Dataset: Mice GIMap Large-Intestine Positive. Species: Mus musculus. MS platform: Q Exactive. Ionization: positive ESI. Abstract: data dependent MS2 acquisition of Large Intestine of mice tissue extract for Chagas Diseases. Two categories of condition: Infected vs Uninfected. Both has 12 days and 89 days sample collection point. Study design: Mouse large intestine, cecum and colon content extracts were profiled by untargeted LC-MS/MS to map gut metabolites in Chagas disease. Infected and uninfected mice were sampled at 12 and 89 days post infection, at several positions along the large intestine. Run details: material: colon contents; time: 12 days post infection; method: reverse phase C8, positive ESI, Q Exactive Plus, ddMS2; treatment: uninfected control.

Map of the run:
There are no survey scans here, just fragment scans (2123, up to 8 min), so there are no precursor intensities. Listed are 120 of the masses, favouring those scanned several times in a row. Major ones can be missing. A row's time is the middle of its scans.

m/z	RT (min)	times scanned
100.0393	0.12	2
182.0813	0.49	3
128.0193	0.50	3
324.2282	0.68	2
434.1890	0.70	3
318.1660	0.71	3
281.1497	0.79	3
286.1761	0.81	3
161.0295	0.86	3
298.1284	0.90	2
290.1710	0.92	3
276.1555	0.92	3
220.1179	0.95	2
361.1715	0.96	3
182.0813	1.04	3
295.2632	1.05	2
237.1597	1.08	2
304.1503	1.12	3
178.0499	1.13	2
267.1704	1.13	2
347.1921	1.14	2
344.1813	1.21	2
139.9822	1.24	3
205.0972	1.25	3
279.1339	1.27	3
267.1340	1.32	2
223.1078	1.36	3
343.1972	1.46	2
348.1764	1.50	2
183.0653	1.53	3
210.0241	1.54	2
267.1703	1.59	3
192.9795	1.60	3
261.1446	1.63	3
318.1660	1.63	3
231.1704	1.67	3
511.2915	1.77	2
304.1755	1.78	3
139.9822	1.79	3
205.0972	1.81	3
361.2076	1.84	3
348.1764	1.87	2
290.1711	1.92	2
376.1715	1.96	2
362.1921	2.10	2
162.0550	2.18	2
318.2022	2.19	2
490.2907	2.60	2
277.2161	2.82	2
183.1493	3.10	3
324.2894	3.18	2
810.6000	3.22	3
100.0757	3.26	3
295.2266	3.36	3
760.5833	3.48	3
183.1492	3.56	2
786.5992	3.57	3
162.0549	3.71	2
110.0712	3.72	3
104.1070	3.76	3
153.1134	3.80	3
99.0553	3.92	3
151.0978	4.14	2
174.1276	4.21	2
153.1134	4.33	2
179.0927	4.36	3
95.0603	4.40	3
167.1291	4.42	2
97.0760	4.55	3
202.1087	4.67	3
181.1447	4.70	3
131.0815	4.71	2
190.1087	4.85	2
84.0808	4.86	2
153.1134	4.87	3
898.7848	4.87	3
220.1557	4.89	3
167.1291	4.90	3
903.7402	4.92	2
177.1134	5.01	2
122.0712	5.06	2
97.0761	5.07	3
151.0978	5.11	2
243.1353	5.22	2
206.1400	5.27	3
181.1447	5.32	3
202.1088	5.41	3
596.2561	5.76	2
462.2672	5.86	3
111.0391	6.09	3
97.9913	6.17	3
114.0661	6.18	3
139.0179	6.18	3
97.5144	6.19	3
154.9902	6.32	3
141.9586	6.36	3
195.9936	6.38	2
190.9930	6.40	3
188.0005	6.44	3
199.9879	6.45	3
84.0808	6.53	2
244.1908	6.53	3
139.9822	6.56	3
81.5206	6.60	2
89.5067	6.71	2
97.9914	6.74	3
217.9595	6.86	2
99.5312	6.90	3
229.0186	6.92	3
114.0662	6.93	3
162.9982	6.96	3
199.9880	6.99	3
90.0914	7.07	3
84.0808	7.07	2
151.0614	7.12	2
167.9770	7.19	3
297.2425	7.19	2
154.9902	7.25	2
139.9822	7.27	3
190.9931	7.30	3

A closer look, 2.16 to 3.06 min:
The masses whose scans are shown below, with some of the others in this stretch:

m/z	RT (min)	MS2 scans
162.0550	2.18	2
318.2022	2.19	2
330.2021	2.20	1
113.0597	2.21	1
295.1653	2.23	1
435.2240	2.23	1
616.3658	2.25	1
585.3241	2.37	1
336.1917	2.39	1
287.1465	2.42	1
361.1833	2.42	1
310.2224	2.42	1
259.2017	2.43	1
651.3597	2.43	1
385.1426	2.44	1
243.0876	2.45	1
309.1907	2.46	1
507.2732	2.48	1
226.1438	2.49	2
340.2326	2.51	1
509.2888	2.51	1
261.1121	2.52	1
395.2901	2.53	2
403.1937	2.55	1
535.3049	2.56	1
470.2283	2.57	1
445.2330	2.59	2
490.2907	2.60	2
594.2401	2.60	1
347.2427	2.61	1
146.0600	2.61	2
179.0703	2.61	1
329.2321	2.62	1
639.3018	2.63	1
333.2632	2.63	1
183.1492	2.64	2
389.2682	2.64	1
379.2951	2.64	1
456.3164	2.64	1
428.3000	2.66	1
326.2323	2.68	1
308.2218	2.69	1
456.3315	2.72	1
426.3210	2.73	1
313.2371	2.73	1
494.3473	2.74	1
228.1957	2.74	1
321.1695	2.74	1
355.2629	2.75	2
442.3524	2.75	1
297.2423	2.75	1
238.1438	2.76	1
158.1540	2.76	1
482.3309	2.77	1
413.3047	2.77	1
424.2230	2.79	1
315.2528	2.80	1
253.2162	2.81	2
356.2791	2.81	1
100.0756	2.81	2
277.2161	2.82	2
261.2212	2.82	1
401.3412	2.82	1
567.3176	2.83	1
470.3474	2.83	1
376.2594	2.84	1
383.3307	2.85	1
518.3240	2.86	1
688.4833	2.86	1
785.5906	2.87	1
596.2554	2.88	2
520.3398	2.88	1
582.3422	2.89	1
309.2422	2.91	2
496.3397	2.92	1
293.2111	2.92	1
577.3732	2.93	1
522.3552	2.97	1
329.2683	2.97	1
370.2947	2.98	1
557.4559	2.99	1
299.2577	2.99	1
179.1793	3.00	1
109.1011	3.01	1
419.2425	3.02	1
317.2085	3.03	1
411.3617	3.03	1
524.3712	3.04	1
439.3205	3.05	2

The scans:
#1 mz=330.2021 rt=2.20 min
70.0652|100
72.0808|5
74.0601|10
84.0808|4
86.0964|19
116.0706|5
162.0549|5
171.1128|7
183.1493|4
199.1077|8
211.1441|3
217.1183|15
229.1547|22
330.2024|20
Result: Likely formula C15H27N3O5 ([M+H]+, ion C15H28N3O5+). Estimated probability 0.99. Likely class: Carboxylic acids and derivatives.
Fragment ions: m/z 70.0652 C4H8N+ | m/z 72.0808 C4H10N+ | m/z 74.0601 C3H8NO+ | m/z 84.0808 C5H10N+ | m/z 86.0964 C5H12N+ | m/z 116.0706 C5H10NO2+ | m/z 162.0549 C9H8NO2+ | m/z 171.1128 C8H15N2O2+ | m/z 199.1077 C9H15N2O3+ | m/z 217.1183 C9H17N2O4+ | m/z 229.1547 C11H21N2O3+ | m/z 330.2024 C15H28N3O5+ (precursor)
Possible structures for C15H27N3O5 [M+H]+ (probability): Thr-Ile-Pro, CCC(C)C(NC(=O)C(N)C(C)O)C(=O)N1CCCC1C(=O)O 0.18 | Thr-Pro-Ile, CCC(C)C(NC(=O)C1CCCN1C(=O)C(N)C(C)O)C(=O)O 0.04 | none of these 0.78

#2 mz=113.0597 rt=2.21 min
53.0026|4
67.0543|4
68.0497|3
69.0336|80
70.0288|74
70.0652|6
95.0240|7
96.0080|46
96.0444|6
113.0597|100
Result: Composition C6H9O2+; not identified further. May be an in-source fragment.

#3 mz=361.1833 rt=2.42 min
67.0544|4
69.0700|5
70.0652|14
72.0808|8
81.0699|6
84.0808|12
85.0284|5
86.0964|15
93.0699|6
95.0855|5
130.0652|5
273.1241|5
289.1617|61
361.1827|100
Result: By mass alone: 130.0652 C9H8N+, 95.0855 C7H11+, 93.0699 C7H9+, 86.0964 C5H12N+, 85.0284 C4H5O2+, 84.0808 C5H10N+, 81.0699 C6H9+, 72.0808 C4H10N+, 70.0652 C4H8N+, 69.0700 C5H9+, 67.0544 C5H7+. Possible markers: 86.0964 (leucine or isoleucine immonium), 84.0808 (lysine or pipecolate immonium), 70.0652 (proline immonium). No formula scored well. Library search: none.

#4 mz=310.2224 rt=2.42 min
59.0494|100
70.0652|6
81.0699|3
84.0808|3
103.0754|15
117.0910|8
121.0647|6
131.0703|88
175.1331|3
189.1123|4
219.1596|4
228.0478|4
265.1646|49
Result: Likely formula C14H28O6 ([M+NH4]+, ion C14H32NO6+). Estimated probability 0.85.
Fragment ions: m/z 59.0494 C3H7O+ | m/z 103.0754 C5H11O2+ | m/z 117.0910 C6H13O2+ | m/z 121.0647 C8H9O+ | m/z 131.0703 C6H11O3+ | m/z 219.1596 C11H23O4+ (C3H9NO2 lost) | m/z 265.1646 C12H25O6+ (C2H7N lost)

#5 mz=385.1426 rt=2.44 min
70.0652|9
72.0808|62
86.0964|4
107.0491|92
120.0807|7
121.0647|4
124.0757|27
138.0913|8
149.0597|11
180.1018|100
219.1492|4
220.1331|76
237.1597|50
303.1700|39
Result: Formula candidates: C17H25N2O6S+ 0.60; C20H22ClN4O2+ 0.40. Top candidate: [M+H]+ of C17H24N2O6S. Assuming C17H25N2O6S+: fragments: 303.1700 C17H23N2O3+, 237.1597 C13H21N2O2+, 220.1331 C13H18NO2+, 219.1492 C13H19N2O+, 180.1018 C10H14NO2+, 149.0597 C9H9O2+, 138.0913 C8H12NO+, 124.0757 C7H10NO+, 121.0647 C8H9O+, 120.0807 C8H10N+, 107.0491 C7H7O+, 86.0964 C5H12N+, 72.0808 C4H10N+, 70.0652 C4H8N+. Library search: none.

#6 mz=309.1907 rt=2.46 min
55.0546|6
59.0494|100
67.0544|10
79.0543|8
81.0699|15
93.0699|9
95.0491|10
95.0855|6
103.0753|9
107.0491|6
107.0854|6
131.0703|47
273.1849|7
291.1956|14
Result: Best ion formula, uncertain: C14H29O7+. The call may need more than this one scan. Estimated probability 0.73.
Fragment ions: m/z 55.0546 C4H7+ | m/z 59.0494 C3H7O+ | m/z 67.0544 C5H7+ | m/z 79.0543 C6H7+ | m/z 81.0699 C6H9+ | m/z 93.0699 C7H9+ | m/z 95.0491 C6H7O+ | m/z 95.0855 C7H11+ | m/z 103.0753 C5H11O2+ | m/z 107.0491 C7H7O+ | m/z 107.0854 C8H11+ | m/z 131.0703 C6H11O3+

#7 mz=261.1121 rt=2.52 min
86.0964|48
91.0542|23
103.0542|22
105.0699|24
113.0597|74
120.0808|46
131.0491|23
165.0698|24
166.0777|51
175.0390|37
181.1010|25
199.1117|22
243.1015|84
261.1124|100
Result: Precursor loses H2O to 243.1015. By mass alone: 120.0808 C8H10N+, 113.0597 C6H9O2+, 105.0699 C8H9+, 103.0542 C8H7+, 91.0542 C7H7+, 86.0964 C5H12N+. Possible markers: 120.0808 (phenylalanine immonium), 91.0542 (benzyl or tropylium), 86.0964 (leucine or isoleucine immonium). No formula scored well. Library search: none.

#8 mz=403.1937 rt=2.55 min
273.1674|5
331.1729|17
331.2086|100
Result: Likely formula C17H32O9 ([M+Na]+, ion C17H32NaO9+). Estimated probability 0.83. Likely class: Carboxylic acids and derivatives.
Fragment ions: m/z 273.1674 C12H26NaO5+ | m/z 331.1729 C14H28NaO7+ (C3H4O2 lost) | m/z 331.2086 C15H32NaO6+ (C2O3 lost)
Possible structures for C17H32O9 [M+Na]+ (probability): C=COCCOCCOCCOCCOCCOCCOCCC(=O)O 0.43 | C=CCOCCOCCOCCOCCOCCOCCOCC(=O)O 0.20 | none of these 0.37

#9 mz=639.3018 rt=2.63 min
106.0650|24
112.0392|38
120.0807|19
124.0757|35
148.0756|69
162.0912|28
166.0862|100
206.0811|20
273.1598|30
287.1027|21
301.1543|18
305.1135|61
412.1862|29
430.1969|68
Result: By mass alone: 124.0757 C7H10NO+, 120.0807 C8H10N+, 112.0392 C5H6NO2+, 106.0650 C7H8N+. Possible markers: 120.0807 (phenylalanine immonium). Formula candidates: C33H43N4O9+ 0.09. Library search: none.

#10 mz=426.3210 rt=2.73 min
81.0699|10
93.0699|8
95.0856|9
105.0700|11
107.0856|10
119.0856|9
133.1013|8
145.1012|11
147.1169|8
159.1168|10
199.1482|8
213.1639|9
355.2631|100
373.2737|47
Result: [M+NH4]+, C24H40O5, CC(CCC(=O)O)C1CCC2C3C(O)CC4CC(O)CCC4(C)C3CC(O)C12C, cholic acid [level 2]. Belongs to Steroids and steroid derivatives.
Fragment ions: m/z 81.0699 C6H9+ | m/z 93.0699 C7H9+ | m/z 95.0856 C7H11+ | m/z 105.0700 C8H9+ | m/z 107.0856 C8H11+ | m/z 119.0856 C9H11+ | m/z 133.1013 C10H13+ | m/z 145.1012 C11H13+ | m/z 147.1169 C11H15+ | m/z 159.1168 C12H15+ | m/z 199.1482 C15H19+ | m/z 213.1639 C16H21+ | m/z 355.2631 C24H35O2+ | m/z 373.2737 C24H37O3+ (2 H2O + NH3 lost)

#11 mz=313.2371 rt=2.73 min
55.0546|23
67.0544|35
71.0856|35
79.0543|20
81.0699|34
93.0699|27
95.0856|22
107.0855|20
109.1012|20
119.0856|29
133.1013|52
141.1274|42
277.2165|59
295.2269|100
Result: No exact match. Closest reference: FA 18:3;O ([M+H]+ 295.2268), shifted by +18.0106 (+H2O). (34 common, 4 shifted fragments) Ion formula C18H33O4+. Probably water added: a hydrated form, or a less dehydrated ion of the same compound; the site is not known. The link is tentative.
Fragment ions: m/z 55.0546 C4H7+ | m/z 67.0544 C5H7+ | m/z 71.0856 C5H11+ | m/z 79.0543 C6H7+ | m/z 81.0699 C6H9+ | m/z 93.0699 C7H9+ | m/z 95.0856 C7H11+ | m/z 107.0855 C8H11+ | m/z 109.1012 C8H13+ | m/z 119.0856 C9H11+ | m/z 133.1013 C10H13+ | m/z 141.1274 C9H17O+ | m/z 277.2165 C18H29O2+ (2 H2O lost) | m/z 295.2269 C18H31O3+ (H2O lost)

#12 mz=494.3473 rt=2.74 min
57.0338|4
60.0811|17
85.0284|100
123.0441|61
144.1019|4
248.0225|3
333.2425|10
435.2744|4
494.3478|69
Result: [M+H]+ of CAR 21:4;O2, C28H47NO6 (rule-based lipid annotation).
Fragment ions: m/z 60.0811 C3H10N+ | m/z 85.0284 C4H5O2+ | m/z 123.0441 C7H7O2+ | m/z 333.2425 C21H33O3+ | m/z 435.2744 C25H39O6+ (C3H9N lost) | m/z 494.3478 C28H48NO6+ (precursor)

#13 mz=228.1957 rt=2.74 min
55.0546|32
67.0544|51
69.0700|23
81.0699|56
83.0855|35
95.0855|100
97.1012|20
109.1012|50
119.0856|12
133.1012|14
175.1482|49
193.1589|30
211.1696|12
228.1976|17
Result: Composition C13H26NO2+; not identified further. Estimated probability 1.00.
Fragment ions: m/z 55.0546 C4H7+ | m/z 67.0544 C5H7+ | m/z 69.0700 C5H9+ | m/z 81.0699 C6H9+ | m/z 83.0855 C6H11+ | m/z 95.0855 C7H11+ | m/z 97.1012 C7H13+ | m/z 109.1012 C8H13+ | m/z 119.0856 C9H11+ | m/z 133.1012 C10H13+ | m/z 175.1482 C13H19+ (2 H2O + NH3 lost) | m/z 193.1589 C13H21O+ (H2O + NH3 lost) | m/z 211.1696 C13H23O2+ (NH3 lost) | m/z 228.1976 C13H26NO2+ (precursor)

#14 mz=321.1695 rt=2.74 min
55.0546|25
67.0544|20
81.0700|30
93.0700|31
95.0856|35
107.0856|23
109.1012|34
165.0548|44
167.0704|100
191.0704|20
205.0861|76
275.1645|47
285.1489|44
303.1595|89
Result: Composition C18H25O5+; not identified further. Estimated probability 0.93.
Fragment ions: m/z 55.0546 C4H7+ | m/z 67.0544 C5H7+ | m/z 81.0700 C6H9+ | m/z 93.0700 C7H9+ | m/z 95.0856 C7H11+ | m/z 107.0856 C8H11+ | m/z 109.1012 C8H13+ | m/z 165.0548 C9H9O3+ | m/z 167.0704 C9H11O3+ | m/z 191.0704 C11H11O3+ | m/z 205.0861 C12H13O3+ | m/z 275.1645 C17H23O3+ (CH2O2 lost) | m/z 285.1489 C18H21O3+ (2 H2O lost) | m/z 303.1595 C18H23O4+ (H2O lost)

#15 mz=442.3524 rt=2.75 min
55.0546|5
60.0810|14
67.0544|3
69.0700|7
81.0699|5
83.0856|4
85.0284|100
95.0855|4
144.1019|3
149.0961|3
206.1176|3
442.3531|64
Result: CAR 18:1;O, C25H47NO5, [M+H]+; acylcarnitine by its class-specific fragments.
Fragment ions: m/z 55.0546 C4H7+ | m/z 60.0810 C3H10N+ | m/z 69.0700 C5H9+ | m/z 81.0699 C6H9+ | m/z 85.0284 C4H5O2+ | m/z 95.0855 C7H11+ | m/z 442.3531 C25H48NO5+ (precursor)

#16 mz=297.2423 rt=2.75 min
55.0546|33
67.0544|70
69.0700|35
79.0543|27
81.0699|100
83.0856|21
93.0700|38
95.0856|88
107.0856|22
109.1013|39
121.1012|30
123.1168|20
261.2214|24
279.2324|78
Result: Composition C18H33O3+; not identified further. Estimated probability 1.00.
Fragment ions: m/z 55.0546 C4H7+ | m/z 67.0544 C5H7+ | m/z 69.0700 C5H9+ | m/z 79.0543 C6H7+ | m/z 81.0699 C6H9+ | m/z 83.0856 C6H11+ | m/z 93.0700 C7H9+ | m/z 95.0856 C7H11+ | m/z 107.0856 C8H11+ | m/z 109.1013 C8H13+ | m/z 121.1012 C9H13+ | m/z 123.1168 C9H15+ | m/z 261.2214 C18H29O+ (2 H2O lost) | m/z 279.2324 C18H31O2+ (H2O lost)

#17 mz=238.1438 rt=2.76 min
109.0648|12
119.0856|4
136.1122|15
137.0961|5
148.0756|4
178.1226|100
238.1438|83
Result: Likely formula C13H19NO3 ([M+H]+, ion C13H20NO3+). Estimated probability 0.88. Likely class: Azoles.
Fragment ions: m/z 109.0648 C7H9O+ | m/z 136.1122 C9H14N+ | m/z 137.0961 C9H13O+ | m/z 178.1226 C11H16NO+ (C2H4O2 lost) | m/z 238.1438 C13H20NO3+ (precursor)

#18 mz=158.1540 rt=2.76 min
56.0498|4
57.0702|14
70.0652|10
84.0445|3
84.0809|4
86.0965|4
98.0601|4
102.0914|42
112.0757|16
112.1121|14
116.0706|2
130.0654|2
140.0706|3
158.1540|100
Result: Likely formula C9H19NO ([M+H]+, ion C9H20NO+). Estimated probability 0.99.
Fragment ions: m/z 56.0498 C3H6N+ | m/z 57.0702 C4H9+ | m/z 70.0652 C4H8N+ (C5H12O lost) | m/z 84.0809 C5H10N+ (C4H10O lost) | m/z 86.0965 C5H12N+ (C4H8O lost) | m/z 102.0914 C5H12NO+ (C4H8 lost) | m/z 112.1121 C7H14N+ (C2H6O lost) | m/z 158.1540 C9H20NO+ (precursor)
Possible structures for C9H19NO [M+H]+ (probability): N,N-dibutylformamide, CCCCN(C=O)CCCC 0.12 | N-(2-methylpropyl)pentanamide, CCCCC(=O)NCC(C)C 0.04 | none of these 0.84

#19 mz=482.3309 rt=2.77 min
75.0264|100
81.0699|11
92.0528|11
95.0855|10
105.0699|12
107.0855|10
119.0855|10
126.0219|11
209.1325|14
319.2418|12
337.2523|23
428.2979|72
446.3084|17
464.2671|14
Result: Likely formula C27H47NO4S ([M+H]+, ion C27H48NO4S+). Estimated probability 0.97. Likely class: Steroids and steroid derivatives.
Fragment ions: m/z 75.0264 C3H7S+ | m/z 81.0699 C6H9+ | m/z 92.0528 C3H10NS+ | m/z 95.0855 C7H11+ | m/z 105.0699 C8H9+ | m/z 107.0855 C8H11+ | m/z 119.0855 C9H11+ | m/z 126.0219 C2H8NO3S+ | m/z 209.1325 C16H17+ | m/z 319.2418 C24H31+ | m/z 337.2523 C24H33O+ | m/z 428.2979 C27H42NOS+ (3 H2O lost) | m/z 446.3084 C27H44NO2S+ (2 H2O lost)
Possible structures for C27H47NO4S [M+H]+ (probability): CSCCNC(=O)CCC(C)C1CCC2C3C(O)CC4CC(O)CCC4(C)C3CC(O)C12C 0.45 | CSCCNC(=O)CCC(C)C1CCC2C3C(O)C(O)C4CC(O)CCC4(C)C3CCC12C 0.14 | CSCCNC(=O)CCC(C)C1C(O)CC2C3C(O)CC4CC(O)CCC4(C)C3CCC21C (in silico) 0.03 | none of these 0.38

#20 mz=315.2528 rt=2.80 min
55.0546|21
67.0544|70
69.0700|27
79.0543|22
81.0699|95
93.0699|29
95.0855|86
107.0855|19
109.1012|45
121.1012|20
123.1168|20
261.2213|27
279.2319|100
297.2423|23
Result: A weak lead: FA 18:1;O2, C18H34O4, [M+H]+. Estimated probability 0.54.
Fragment ions: m/z 55.0546 C4H7+ | m/z 67.0544 C5H7+ | m/z 69.0700 C5H9+ | m/z 79.0543 C6H7+ | m/z 81.0699 C6H9+ | m/z 93.0699 C7H9+ | m/z 95.0855 C7H11+ | m/z 107.0855 C8H11+ | m/z 109.1012 C8H13+ | m/z 121.1012 C9H13+ | m/z 123.1168 C9H15+ | m/z 261.2213 C18H29O+ (3 H2O lost) | m/z 279.2319 C18H31O2+ (2 H2O lost) | m/z 297.2423 C18H33O3+ (H2O lost)

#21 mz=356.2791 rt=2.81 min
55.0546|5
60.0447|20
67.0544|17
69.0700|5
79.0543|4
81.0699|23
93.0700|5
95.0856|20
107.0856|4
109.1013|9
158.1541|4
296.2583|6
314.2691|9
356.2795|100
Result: Composition C20H38NO4+; not identified further. Estimated probability 1.00.
Fragment ions: m/z 55.0546 C4H7+ | m/z 60.0447 C2H6NO+ | m/z 67.0544 C5H7+ | m/z 69.0700 C5H9+ | m/z 79.0543 C6H7+ | m/z 81.0699 C6H9+ | m/z 93.0700 C7H9+ | m/z 95.0856 C7H11+ | m/z 107.0856 C8H11+ | m/z 109.1013 C8H13+ | m/z 158.1541 C9H20NO+ | m/z 296.2583 C18H34NO2+ (C2H4O2 lost) | m/z 314.2691 C18H36NO3+ (C2H2O lost) | m/z 356.2795 C20H38NO4+ (precursor)

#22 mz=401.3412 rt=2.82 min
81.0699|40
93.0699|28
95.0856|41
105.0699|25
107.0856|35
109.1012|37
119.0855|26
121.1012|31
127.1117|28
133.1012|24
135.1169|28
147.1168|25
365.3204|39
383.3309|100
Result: Composition C27H45O2+; not identified further. Estimated probability 0.99. Likely class: Steroids and steroid derivatives.
Fragment ions: m/z 81.0699 C6H9+ | m/z 93.0699 C7H9+ | m/z 95.0856 C7H11+ | m/z 105.0699 C8H9+ | m/z 107.0856 C8H11+ | m/z 109.1012 C8H13+ | m/z 119.0855 C9H11+ | m/z 121.1012 C9H13+ | m/z 127.1117 C8H15O+ | m/z 133.1012 C10H13+ | m/z 135.1169 C10H15+ | m/z 147.1168 C11H15+ | m/z 365.3204 C27H41+ (2 H2O lost) | m/z 383.3309 C27H43O+ (H2O lost)
Possible structures (probability): CC(C)C(=O)CCC(C)C1CCC2C3=CCC4CC(O)CCC4(C)C3CCC21C as [M+H]+ 0.08 | CC(CCC1OC1(C)C)C1CCC2C3=C(CCC21C)C1(C)CCC(O)CC1CC3 as [M+H]+ 0.06 | CC(C)C(=O)CCC(C)C1CCC2C3CCC4CCCC(O)(O)C4(C)C3CCC12C as [M+H-H2O]+ 0.05 | CC(C)C(=O)CCC(C)C1CCC2C3CCC4CC(O)(O)CCC4(C)C3CCC12C as [M+H-H2O]+ 0.04 | CC(C)C(=O)CCC(C)C1CCC2C3CC=C4CCCC(O)C4(C)C3CCC12C as [M+H]+ 0.04 | none of these 0.73

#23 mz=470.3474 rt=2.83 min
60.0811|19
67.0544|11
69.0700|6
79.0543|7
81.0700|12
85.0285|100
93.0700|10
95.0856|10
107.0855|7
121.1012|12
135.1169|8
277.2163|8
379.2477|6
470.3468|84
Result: Level 3: CAR 19:2;O2 | C26H47NO6 | [M+H]+.
Fragment ions: m/z 60.0811 C3H10N+ | m/z 67.0544 C5H7+ | m/z 69.0700 C5H9+ | m/z 79.0543 C6H7+ | m/z 81.0700 C6H9+ | m/z 85.0285 C4H5O2+ | m/z 93.0700 C7H9+ | m/z 95.0856 C7H11+ | m/z 107.0855 C8H11+ | m/z 121.1012 C9H13+ | m/z 135.1169 C10H15+ | m/z 277.2163 C18H29O2+ | m/z 470.3468 C26H48NO6+ (precursor)

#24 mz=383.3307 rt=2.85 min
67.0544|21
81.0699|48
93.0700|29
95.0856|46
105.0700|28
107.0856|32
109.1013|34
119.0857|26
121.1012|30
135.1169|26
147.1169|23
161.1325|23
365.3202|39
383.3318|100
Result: Composition C27H43O+; not identified further. Estimated probability 0.99. Likely class: Steroids and steroid derivatives.
Fragment ions: m/z 67.0544 C5H7+ | m/z 81.0699 C6H9+ | m/z 93.0700 C7H9+ | m/z 95.0856 C7H11+ | m/z 105.0700 C8H9+ | m/z 107.0856 C8H11+ | m/z 109.1013 C8H13+ | m/z 119.0857 C9H11+ | m/z 121.1012 C9H13+ | m/z 135.1169 C10H15+ | m/z 147.1169 C11H15+ | m/z 161.1325 C12H17+ | m/z 365.3202 C27H41+ (H2O lost) | m/z 383.3318 C27H43O+ (precursor)

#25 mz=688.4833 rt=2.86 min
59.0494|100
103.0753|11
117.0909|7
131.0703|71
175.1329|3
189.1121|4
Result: Likely formula C33H66O13 ([M+NH4]+, ion C33H70NO13+). Estimated probability 0.96. Likely class: Organooxygen compounds.
Fragment ions: m/z 59.0494 C3H7O+ | m/z 103.0753 C5H11O2+ | m/z 117.0909 C6H13O2+ | m/z 131.0703 C6H11O3+ | m/z 189.1121 C9H17O4+
Possible structures for C33H66O13 [M+NH4]+ (probability): CC(O)COC(C)COC(C)COC(C)COC(C)COC(C)COC(C)COC(C)COC(C)COC(C)COC(C)C(=O)O (in silico) 0.10 | CC(O)COC(C)COC(C)COC(C)COC(C)COC(C)COC(C)COC(C)COC(C)COC(C)COCCC(=O)O 0.08 | none of these 0.82

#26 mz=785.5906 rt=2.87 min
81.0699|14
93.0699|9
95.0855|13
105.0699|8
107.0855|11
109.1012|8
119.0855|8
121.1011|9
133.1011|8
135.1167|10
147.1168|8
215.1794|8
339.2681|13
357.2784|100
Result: Composition C48H81O8+; not identified further. Estimated probability 1.00. Likely class: Steroids and steroid derivatives.
Fragment ions: m/z 81.0699 C6H9+ | m/z 93.0699 C7H9+ | m/z 95.0855 C7H11+ | m/z 105.0699 C8H9+ | m/z 107.0855 C8H11+ | m/z 109.1012 C8H13+ | m/z 119.0855 C9H11+ | m/z 121.1011 C9H13+ | m/z 133.1011 C10H13+ | m/z 135.1167 C10H15+ | m/z 147.1168 C11H15+ | m/z 215.1794 C16H23+ | m/z 339.2681 C24H35O+ | m/z 357.2784 C24H37O2+

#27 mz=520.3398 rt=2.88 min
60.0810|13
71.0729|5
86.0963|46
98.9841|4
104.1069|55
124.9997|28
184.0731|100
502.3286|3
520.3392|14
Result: Level 3: LPC 18:2 | C26H50NO7P | [M+H]+.
Fragment ions: m/z 60.0810 C3H10N+ | m/z 86.0963 C5H12N+ | m/z 104.1069 C5H14NO+ | m/z 124.9997 C2H6O4P+ | m/z 184.0731 C5H15NO4P+ | m/z 520.3392 C26H51NO7P+ (precursor)

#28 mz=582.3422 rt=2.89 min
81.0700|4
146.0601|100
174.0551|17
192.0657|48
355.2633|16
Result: Likely formula C34H47NO7 ([M+H]+, ion C34H48NO7+). Estimated probability 0.98. Likely class: Steroids and steroid derivatives.
Fragment ions: m/z 146.0601 C9H8NO+ | m/z 174.0551 C10H8NO2+ | m/z 192.0657 C10H10NO3+ | m/z 355.2633 C24H35O2+
Possible structures for C34H47NO7 [M+H]+ (probability): CC(CCC(=O)O)C1CCC2C3C(O)CC4CC(OC(=O)CC5C(=O)Nc6ccccc65)CCC4(C)C3CC(O)C12C (in silico) 0.17 | none of these 0.83

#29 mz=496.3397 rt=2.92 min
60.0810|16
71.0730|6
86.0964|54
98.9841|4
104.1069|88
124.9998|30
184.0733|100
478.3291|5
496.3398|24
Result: Lipid: LPC 16:0 (C24H50NO7P, [M+H]+).
Fragment ions: m/z 60.0810 C3H10N+ | m/z 86.0964 C5H12N+ | m/z 104.1069 C5H14NO+ | m/z 124.9998 C2H6O4P+ | m/z 184.0733 C5H15NO4P+ | m/z 478.3291 C24H49NO6P+ (H2O lost) | m/z 496.3398 C24H51NO7P+ (precursor)

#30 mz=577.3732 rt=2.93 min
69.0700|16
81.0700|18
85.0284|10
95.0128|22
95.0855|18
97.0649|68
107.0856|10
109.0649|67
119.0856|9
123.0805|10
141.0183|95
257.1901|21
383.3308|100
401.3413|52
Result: Likely formula C33H52O8 ([M+H]+, ion C33H53O8+). Estimated probability 0.94. Likely class: Steroids and steroid derivatives.
Fragment ions: m/z 69.0700 C5H9+ | m/z 81.0700 C6H9+ | m/z 85.0284 C4H5O2+ | m/z 95.0128 C5H3O2+ | m/z 95.0855 C7H11+ | m/z 97.0649 C6H9O+ | m/z 107.0856 C8H11+ | m/z 109.0649 C7H9O+ | m/z 119.0856 C9H11+ | m/z 123.0805 C8H11O+ | m/z 141.0183 C6H5O4+ | m/z 257.1901 C18H25O+ | m/z 383.3308 C27H43O+ | m/z 401.3413 C27H45O2+

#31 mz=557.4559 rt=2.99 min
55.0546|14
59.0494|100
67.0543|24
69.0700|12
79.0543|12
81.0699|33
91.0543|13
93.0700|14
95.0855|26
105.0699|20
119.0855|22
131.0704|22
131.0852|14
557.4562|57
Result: Best ion formula, uncertain: C36H61O4+. The call may need more than this one scan. Estimated probability 0.65.
Fragment ions: m/z 55.0546 C4H7+ | m/z 59.0494 C3H7O+ | m/z 67.0543 C5H7+ | m/z 69.0700 C5H9+ | m/z 79.0543 C6H7+ | m/z 81.0699 C6H9+ | m/z 91.0543 C7H7+ | m/z 93.0700 C7H9+ | m/z 95.0855 C7H11+ | m/z 105.0699 C8H9+ | m/z 119.0855 C9H11+ | m/z 131.0704 C6H11O3+ | m/z 131.0852 C10H11+ | m/z 557.4562 C36H61O4+ (precursor)

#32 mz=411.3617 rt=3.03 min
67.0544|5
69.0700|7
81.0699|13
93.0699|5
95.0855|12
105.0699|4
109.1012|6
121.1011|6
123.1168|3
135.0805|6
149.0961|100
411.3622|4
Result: Likely formula C29H46O ([M+H]+, ion C29H47O+). Estimated probability 0.83. Likely class: Prenol lipids.
Fragment ions: m/z 67.0544 C5H7+ | m/z 69.0700 C5H9+ | m/z 81.0699 C6H9+ | m/z 93.0699 C7H9+ | m/z 95.0855 C7H11+ | m/z 109.1012 C8H13+ | m/z 121.1011 C9H13+ | m/z 135.0805 C9H11O+ | m/z 149.0961 C10H13O+ | m/z 411.3622 C29H47O+ (precursor)
Possible structures for C29H46O [M+H]+ (probability): CC(C)=CCCC(C)CCCC(C)=CCCC1(C)CCc2cc(C)c(C)c(C)c2O1 0.13 | CC(C)=CCCC(C)=CCCC(C)CCCC1(C)CCc2c(C)cc(C)c(C)c2O1 (in silico) 0.07 | none of these 0.80

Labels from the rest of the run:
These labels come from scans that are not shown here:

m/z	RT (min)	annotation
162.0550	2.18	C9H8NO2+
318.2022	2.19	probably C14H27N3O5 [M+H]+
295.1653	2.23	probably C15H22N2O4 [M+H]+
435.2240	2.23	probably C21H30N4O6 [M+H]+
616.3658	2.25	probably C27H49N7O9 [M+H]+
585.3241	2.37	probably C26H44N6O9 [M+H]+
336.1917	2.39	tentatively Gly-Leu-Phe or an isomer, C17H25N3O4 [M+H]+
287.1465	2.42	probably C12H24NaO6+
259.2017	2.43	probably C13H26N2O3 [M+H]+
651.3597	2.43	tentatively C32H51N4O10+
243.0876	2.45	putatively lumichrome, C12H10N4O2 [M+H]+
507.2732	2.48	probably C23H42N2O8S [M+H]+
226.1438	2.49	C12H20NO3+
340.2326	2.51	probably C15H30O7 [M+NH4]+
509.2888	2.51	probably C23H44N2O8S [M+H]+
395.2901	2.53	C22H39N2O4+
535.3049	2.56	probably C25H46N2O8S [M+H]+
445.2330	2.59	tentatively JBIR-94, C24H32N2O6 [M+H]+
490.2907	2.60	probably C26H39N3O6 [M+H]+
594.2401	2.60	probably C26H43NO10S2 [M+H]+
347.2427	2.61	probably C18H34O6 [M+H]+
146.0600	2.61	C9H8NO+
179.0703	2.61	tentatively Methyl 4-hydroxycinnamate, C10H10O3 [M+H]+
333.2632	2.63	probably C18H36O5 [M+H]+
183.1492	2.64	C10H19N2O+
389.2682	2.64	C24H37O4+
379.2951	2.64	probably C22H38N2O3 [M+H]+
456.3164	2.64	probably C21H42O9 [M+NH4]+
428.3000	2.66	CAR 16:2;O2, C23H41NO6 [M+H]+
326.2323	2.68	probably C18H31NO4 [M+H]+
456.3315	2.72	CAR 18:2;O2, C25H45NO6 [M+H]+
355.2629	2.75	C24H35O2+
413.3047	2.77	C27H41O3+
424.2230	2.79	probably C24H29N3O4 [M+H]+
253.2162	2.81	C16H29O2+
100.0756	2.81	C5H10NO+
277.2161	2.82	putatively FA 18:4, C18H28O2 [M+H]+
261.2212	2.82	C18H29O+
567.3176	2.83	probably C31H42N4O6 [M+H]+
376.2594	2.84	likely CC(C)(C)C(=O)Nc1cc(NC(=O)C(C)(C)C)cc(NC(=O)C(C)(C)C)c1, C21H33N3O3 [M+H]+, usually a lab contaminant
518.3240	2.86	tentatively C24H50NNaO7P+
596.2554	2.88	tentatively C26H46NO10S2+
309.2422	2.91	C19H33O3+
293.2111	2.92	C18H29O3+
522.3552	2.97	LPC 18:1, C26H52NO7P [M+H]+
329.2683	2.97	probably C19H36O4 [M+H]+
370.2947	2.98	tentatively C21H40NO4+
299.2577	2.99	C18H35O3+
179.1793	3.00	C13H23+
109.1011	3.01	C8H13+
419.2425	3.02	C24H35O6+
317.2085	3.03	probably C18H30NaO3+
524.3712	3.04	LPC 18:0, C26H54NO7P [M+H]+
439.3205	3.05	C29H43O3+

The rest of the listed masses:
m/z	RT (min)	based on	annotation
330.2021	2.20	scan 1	probably C15H27N3O5 [M+H]+
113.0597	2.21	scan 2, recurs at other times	probably C6H9O2+ (perhaps background, or a peak's tail)
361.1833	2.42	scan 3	not assigned
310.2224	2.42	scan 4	probably C14H28O6 [M+NH4]+
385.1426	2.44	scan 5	not assigned
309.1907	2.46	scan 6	tentatively C14H29O7+
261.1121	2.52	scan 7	not assigned
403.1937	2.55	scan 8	probably C17H32O9 [M+Na]+
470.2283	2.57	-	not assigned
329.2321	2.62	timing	probably [M+H-H2O]+ of the molecule that gives 347.2427 (C18H34O6)
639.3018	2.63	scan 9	not assigned
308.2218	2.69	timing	probably [M+H-H2O]+ of the molecule that gives 326.2323 (C18H31NO4)
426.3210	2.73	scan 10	putatively cholic acid, C24H40O5 [M+NH4]+
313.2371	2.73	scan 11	C18H33O4+
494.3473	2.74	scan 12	CAR 21:4;O2, C28H47NO6 [M+H]+
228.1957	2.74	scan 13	C13H26NO2+
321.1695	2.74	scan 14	C18H25O5+
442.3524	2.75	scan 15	CAR 18:1;O, C25H47NO5 [M+H]+
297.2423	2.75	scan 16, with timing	probably [M+H-H2O]+ of the molecule that gives 315.2528 (tentatively FA 18:1;O2)
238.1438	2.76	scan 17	probably C13H19NO3 [M+H]+
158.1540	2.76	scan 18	probably C9H19NO [M+H]+
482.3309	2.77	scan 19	probably C27H47NO4S [M+H]+
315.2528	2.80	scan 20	tentatively FA 18:1;O2, C18H34O4 [M+H]+
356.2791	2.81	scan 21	C20H38NO4+
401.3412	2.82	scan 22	C27H45O2+
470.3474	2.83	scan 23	CAR 19:2;O2, C26H47NO6 [M+H]+
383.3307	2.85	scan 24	C27H43O+
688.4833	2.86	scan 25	probably C33H66O13 [M+NH4]+
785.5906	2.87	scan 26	C48H81O8+
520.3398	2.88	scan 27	LPC 18:2, C26H50NO7P [M+H]+
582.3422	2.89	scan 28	probably C34H47NO7 [M+H]+
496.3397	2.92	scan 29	LPC 16:0, C24H50NO7P [M+H]+
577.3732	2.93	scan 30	probably C33H52O8 [M+H]+
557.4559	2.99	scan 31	tentatively C36H61O4+
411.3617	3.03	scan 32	probably C29H46O [M+H]+

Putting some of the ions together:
- At 2.61 min, 2 masses probably come from one molecule, C18H34O6: 347.2427 [M+H]+ and 329.2321 [M+H-H2O]+.
- At 2.68 min, 2 masses probably come from one molecule, C18H31NO4: 326.2323 [M+H]+ and 308.2218 [M+H-H2O]+.
- At 2.80 min, 2 masses probably come from one molecule, tentatively FA 18:1;O2 (C18H34O4): 315.2528 [M+H]+ and 297.2423 [M+H-H2O]+.